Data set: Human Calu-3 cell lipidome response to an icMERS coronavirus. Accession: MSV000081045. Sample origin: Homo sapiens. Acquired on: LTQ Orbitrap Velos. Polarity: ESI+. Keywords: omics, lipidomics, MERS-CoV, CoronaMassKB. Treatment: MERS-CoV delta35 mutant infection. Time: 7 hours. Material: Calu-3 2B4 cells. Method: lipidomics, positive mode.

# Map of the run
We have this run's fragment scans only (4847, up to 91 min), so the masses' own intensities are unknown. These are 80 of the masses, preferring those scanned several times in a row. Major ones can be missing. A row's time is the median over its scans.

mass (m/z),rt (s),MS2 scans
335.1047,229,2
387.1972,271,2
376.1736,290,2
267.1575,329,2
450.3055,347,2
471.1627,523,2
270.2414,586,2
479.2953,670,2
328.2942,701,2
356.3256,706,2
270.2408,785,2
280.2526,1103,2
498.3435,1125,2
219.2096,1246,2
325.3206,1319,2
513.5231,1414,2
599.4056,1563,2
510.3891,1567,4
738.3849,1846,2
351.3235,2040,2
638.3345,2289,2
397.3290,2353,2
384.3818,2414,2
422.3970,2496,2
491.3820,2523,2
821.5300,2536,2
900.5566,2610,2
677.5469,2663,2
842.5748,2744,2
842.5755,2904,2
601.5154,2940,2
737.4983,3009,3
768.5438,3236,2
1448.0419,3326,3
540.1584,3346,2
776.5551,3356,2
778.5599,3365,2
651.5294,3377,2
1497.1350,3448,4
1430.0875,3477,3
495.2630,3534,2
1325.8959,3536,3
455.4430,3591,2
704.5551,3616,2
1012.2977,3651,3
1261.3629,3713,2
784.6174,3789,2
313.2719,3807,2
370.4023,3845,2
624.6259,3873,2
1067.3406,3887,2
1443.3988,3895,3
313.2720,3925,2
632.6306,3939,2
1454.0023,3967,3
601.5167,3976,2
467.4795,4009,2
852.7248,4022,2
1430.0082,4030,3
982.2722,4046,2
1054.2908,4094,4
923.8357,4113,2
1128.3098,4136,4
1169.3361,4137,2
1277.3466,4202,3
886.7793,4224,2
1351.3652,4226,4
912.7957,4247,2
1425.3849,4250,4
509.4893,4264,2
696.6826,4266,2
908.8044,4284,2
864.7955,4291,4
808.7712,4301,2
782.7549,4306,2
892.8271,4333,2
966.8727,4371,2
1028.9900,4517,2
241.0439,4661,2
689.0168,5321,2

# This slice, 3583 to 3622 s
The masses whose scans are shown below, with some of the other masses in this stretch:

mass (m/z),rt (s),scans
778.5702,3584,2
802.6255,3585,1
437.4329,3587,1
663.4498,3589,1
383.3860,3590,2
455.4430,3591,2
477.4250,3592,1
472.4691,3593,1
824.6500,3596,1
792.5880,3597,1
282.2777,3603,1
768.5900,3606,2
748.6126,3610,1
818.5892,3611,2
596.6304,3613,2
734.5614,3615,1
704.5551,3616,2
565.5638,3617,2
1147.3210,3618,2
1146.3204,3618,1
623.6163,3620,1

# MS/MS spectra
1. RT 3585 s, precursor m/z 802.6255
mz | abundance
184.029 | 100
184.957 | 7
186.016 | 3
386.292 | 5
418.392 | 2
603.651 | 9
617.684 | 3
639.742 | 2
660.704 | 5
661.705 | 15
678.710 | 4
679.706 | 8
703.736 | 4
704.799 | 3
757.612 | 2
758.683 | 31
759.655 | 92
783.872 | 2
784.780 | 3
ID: Tentative composition C45H89NO8P+. This scan alone may not settle the call.

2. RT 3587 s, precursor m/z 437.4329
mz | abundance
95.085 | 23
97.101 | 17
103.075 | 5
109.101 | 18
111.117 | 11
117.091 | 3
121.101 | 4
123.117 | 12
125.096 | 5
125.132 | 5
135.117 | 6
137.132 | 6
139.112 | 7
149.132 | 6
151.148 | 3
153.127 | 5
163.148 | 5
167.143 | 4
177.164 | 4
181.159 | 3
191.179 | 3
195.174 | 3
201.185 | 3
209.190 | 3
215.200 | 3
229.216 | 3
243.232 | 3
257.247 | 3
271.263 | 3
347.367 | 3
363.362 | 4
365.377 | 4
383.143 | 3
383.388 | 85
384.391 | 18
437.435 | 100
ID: Tentative composition C29H57O2+. This ion alone may not settle the call.
Peak formulas, by exact mass: 437.435 C29H57O2+ (precursor); 383.388 C25H51O2+ (loss of C4H6); 365.377 C25H49O+ (loss of C4H8O); 363.362 C25H47O+ (loss of C4H10O); 181.159 C12H21O+; 177.164 C13H21+; 167.143 C11H19O+; 163.148 C12H19+; 153.127 C10H17O+; 149.132 C11H17+; 139.112 C9H15O+; 137.132 C10H17+; 135.117 C10H15+; 125.132 C9H17+; 125.096 C8H13O+; 123.117 C9H15+; 121.101 C9H13+; 111.117 C8H15+; 109.101 C8H13+; 103.075 C5H11O2+; 97.101 C7H13+; 95.085 C7H11+

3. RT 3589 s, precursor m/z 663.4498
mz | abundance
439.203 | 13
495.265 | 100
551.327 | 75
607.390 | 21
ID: Likely Tris(2,4-di-tert-butylphenyl)phosphate, CC(C)(C)c1ccc(OP(=O)(Oc2ccc(C(C)(C)C)cc2C(C)(C)C)Oc2ccc(C(C)(C)C)cc2C(C)(C)C)c(C(C)(C)C)c1 or a close isomer (C42H63O4P, [M+H]+).
Structure candidates for C42H63O4P [M+H]+, most likely first: Tris(2,4-di-tert-butylphenyl)phosphate, CC(C)(C)c1ccc(OP(=O)(Oc2ccc(C(C)(C)C)cc2C(C)(C)C)Oc2ccc(C(C)(C)C)cc2C(C)(C)C)c(C(C)(C)C)c1 40%; tris(3,5-ditert-butylphenyl) phosphate, CC(C)(C)c1cc(OP(=O)(Oc2cc(C(C)(C)C)cc(C(C)(C)C)c2)Oc2cc(C(C)(C)C)cc(C(C)(C)C)c2)cc(C(C)(C)C)c1 4%; none of these 56%
Peak formulas, by exact mass: 607.390 C38H56O4P+ (loss of C4H8); 551.327 C34H48O4P+; 495.265 C30H40O4P+; 439.203 C26H32O4P+

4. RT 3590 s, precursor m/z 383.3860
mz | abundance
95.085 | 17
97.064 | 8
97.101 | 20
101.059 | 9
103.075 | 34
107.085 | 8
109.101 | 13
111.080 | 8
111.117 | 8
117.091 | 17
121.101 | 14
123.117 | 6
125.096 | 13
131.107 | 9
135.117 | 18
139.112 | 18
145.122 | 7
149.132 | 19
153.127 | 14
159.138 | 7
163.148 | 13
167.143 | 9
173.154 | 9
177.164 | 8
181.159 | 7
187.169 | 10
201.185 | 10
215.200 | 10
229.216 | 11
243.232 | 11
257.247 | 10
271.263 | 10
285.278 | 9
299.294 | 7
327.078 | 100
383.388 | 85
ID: Ion C25H51O2+, likely [M+H]+ of C25H50O2; structure open. Class: Fatty Acyls.
Structure candidates for C25H50O2 [M+H]+, most likely first: Methyl tetracosanoate, CCCCCCCCCCCCCCCCCCCCCCCC(=O)OC 38%; none of these 62%
Peak formulas, by exact mass: 383.388 C25H51O2+ (precursor); 299.294 C19H39O2+ (loss of C6H12); 285.278 C18H37O2+ (loss of C7H14); 271.263 C17H35O2+; 257.247 C16H33O2+; 243.232 C15H31O2+; 229.216 C14H29O2+; 215.200 C13H27O2+; 201.185 C12H25O2+; 187.169 C11H23O2+; 181.159 C12H21O+; 177.164 C13H21+; 173.154 C10H21O2+; 167.143 C11H19O+; 163.148 C12H19+; 159.138 C9H19O2+; 153.127 C10H17O+; 149.132 C11H17+; 145.122 C8H17O2+; 139.112 C9H15O+; 135.117 C10H15+; 131.107 C7H15O2+; 125.096 C8H13O+; 123.117 C9H15+; 121.101 C9H13+; 117.091 C6H13O2+; 111.117 C8H15+; 111.080 C7H11O+; 109.101 C8H13+; 107.085 C8H11+; 103.075 C5H11O2+; 101.059 C5H9O2+; 97.101 C7H13+; 97.064 C6H9O+; 95.085 C7H11+

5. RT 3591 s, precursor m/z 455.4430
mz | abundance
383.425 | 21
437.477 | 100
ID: Tentative composition C29H59O3+. This scan alone may not settle the call. Much of the strong signal is not assigned to this ion.

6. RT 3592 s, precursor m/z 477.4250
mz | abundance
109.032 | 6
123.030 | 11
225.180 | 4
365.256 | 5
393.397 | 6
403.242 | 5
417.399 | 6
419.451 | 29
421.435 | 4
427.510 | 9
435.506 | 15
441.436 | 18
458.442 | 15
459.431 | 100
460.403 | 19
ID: Tentative composition C29H58NaO3+. This ion alone may not settle the call.

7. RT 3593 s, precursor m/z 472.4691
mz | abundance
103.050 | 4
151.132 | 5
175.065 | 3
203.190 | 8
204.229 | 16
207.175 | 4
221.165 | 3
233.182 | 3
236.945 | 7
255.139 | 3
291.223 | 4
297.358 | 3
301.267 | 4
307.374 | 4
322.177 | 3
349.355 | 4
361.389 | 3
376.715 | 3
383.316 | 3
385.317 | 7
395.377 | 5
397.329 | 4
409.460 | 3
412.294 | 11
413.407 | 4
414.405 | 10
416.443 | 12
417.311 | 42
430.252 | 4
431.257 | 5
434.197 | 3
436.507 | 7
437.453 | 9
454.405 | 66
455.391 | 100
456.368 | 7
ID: Tentative composition C29H62NO3+. This scan alone may not settle the call. Much of the strong signal is not assigned to this ion.

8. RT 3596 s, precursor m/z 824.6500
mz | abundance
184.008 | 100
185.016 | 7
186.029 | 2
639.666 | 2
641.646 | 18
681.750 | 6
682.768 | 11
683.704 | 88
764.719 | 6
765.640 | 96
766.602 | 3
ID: Tentative composition C48H91NO7P+. This scan alone may not settle the call.

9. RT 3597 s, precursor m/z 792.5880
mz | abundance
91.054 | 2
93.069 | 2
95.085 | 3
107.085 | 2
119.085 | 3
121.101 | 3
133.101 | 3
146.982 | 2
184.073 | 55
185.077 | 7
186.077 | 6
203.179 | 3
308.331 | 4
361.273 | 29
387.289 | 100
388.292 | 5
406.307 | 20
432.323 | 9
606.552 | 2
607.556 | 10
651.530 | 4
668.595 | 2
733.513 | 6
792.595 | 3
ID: Tentative composition C46H83NO7P+.
Peak formulas, by exact mass: 792.595 C46H83NO7P+ (precursor); 733.513 C43H74O7P+ (loss of C3H9N); 651.530 C36H76O7P+; 432.323 C23H47NO4P+; 406.307 C21H45NO4P+; 387.289 C25H39O3+; 361.273 C23H37O3+; 308.331 C21H42N+; 184.073 C5H15NO4P+

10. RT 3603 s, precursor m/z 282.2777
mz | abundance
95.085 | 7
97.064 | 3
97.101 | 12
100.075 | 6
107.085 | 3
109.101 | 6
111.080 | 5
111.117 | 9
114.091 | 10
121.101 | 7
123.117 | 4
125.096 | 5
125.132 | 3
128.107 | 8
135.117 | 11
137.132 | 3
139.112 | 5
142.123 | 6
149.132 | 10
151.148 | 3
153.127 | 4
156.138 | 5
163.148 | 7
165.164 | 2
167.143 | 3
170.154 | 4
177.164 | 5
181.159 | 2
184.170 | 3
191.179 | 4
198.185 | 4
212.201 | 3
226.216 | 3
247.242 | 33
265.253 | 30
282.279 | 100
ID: Tentatively the lipid FA 18:1 amide (C18H35NO, [M+H]+).
Peak formulas, by exact mass: 282.279 C18H36NO+ (precursor); 265.253 C18H33O+ (loss of NH3); 247.242 C18H31+ (loss of H2O + NH3); 226.216 C14H28NO+ (loss of C4H8); 212.201 C13H26NO+ (loss of C5H10); 198.185 C12H24NO+ (loss of C6H12); 184.170 C11H22NO+ (loss of C7H14); 181.159 C12H21O+; 170.154 C10H20NO+; 167.143 C11H19O+; 165.164 C12H21+; 156.138 C9H18NO+; 153.127 C10H17O+; 151.148 C11H19+; 149.132 C11H17+; 142.123 C8H16NO+; 139.112 C9H15O+; 137.132 C10H17+; 135.117 C10H15+; 128.107 C7H14NO+; 125.132 C9H17+; 125.096 C8H13O+; 123.117 C9H15+; 121.101 C9H13+; 114.091 C6H12NO+; 111.117 C8H15+; 111.080 C7H11O+; 109.101 C8H13+; 107.085 C8H11+; 100.075 C5H10NO+; 97.101 C7H13+; 97.064 C6H9O+; 95.085 C7H11+

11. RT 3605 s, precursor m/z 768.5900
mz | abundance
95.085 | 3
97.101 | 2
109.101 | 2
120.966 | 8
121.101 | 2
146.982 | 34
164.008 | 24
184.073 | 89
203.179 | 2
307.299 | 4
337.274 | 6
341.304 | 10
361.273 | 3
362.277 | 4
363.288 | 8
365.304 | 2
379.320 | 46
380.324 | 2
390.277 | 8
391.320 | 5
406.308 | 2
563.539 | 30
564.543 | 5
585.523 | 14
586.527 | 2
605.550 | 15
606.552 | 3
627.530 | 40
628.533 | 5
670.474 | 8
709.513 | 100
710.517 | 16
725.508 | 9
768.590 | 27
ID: Tentative composition C44H83NO7P+. This scan alone may not settle the call.
Peak formulas, by exact mass: 768.590 C44H83NO7P+ (precursor); 709.513 C41H74O7P+ (loss of C3H9N); 605.550 C39H73O4+; 585.523 C39H69O3+; 563.539 C37H71O3+; 391.320 C25H43O3+; 390.277 C20H41NO4P+; 379.320 C24H43O3+; 363.288 C23H39O3+; 341.304 C21H41O3+; 337.274 C21H37O3+; 307.299 C21H39O+; 184.073 C5H15NO4P+

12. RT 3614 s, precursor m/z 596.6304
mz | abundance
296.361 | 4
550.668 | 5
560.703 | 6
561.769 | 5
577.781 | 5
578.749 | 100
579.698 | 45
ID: Tentative composition C39H82NO2+. This scan alone may not settle the call.

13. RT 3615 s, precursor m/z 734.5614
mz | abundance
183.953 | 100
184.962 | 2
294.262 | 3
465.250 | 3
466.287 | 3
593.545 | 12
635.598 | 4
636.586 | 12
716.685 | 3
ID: Neutral losses: H3PO4 to 636.586, C2H8NO4P to 593.545.

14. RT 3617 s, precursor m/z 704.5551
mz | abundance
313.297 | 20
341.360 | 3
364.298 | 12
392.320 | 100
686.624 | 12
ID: The ion is C39H79NO7P+. This scan alone may not settle the call. Much of the strong signal is not assigned to this ion.

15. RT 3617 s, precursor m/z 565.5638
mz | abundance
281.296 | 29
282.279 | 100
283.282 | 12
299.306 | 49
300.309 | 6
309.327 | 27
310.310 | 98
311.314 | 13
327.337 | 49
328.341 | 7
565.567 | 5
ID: Likely N-[2-(hexadecanoylamino)ethyl]octadecanamide, CCCCCCCCCCCCCCCCCC(=O)NCCNC(=O)CCCCCCCCCCCCCCC or a close isomer (C36H72N2O2, [M+H]+).
Peak formulas, by exact mass: 565.567 C36H73N2O2+ (precursor); 327.337 C20H43N2O+; 310.310 C20H40NO+; 309.327 C20H41N2+; 299.306 C18H39N2O+; 282.279 C18H36NO+; 281.296 C18H37N2+

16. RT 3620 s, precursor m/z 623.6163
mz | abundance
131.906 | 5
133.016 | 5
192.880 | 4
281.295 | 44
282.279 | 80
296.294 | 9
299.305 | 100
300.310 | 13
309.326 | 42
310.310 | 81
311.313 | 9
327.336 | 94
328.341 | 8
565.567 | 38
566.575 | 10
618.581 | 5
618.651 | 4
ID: Tentative composition C38H79N4O2+. This scan alone may not settle the call.
Structure candidates for C38H78N4O2 [M+H]+, most likely first: CCCCCCCCCCCCCCCC(=O)NCCNCCNCCNC(=O)CCCCCCCCCCCCCCC 27%; none of these 73%
Peak formulas, by exact mass: 565.567 C36H73N2O2+ (loss of C2H6N2); 327.336 C20H43N2O+; 310.310 C20H40NO+; 309.326 C20H41N2+; 299.305 C18H39N2O+; 296.294 C19H38NO+; 282.279 C18H36NO+; 281.295 C18H37N2+

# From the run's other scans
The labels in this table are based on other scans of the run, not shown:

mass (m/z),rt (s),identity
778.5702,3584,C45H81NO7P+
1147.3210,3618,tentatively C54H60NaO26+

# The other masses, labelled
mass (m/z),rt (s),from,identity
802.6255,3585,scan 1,tentatively C45H89NO8P+
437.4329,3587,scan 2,tentatively C29H57O2+
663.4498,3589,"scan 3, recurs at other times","likely Tris(2,4-di-tert-butylphenyl)phosphate or an isomer, C42H63O4P [M+H]+, usually a lab contaminant (perhaps background, or a peak's tail)"
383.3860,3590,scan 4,probably C25H50O2 [M+H]+
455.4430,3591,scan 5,tentatively C29H59O3+ (the spectrum may be mixed)
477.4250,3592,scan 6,tentatively C29H58NaO3+
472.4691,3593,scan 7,tentatively C29H62NO3+ (the spectrum may be mixed)
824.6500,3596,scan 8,tentatively C48H91NO7P+
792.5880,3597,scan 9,tentatively C46H83NO7P+
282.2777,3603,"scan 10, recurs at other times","tentatively FA 18:1 amide, C18H35NO [M+H]+, usually a lab contaminant (perhaps background, or a peak's tail)"
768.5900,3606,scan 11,tentatively C44H83NO7P+
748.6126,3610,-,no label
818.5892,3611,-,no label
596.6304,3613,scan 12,tentatively C39H82NO2+
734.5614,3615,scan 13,no label
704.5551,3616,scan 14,probably C39H79NO7P+ (the spectrum may be mixed)
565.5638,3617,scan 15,"likely N-[2-(hexadecanoylamino)ethyl]octadecanamide or an isomer, C36H72N2O2 [M+H]+, usually a lab contaminant"
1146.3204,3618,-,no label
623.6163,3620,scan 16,tentatively C38H79N4O2+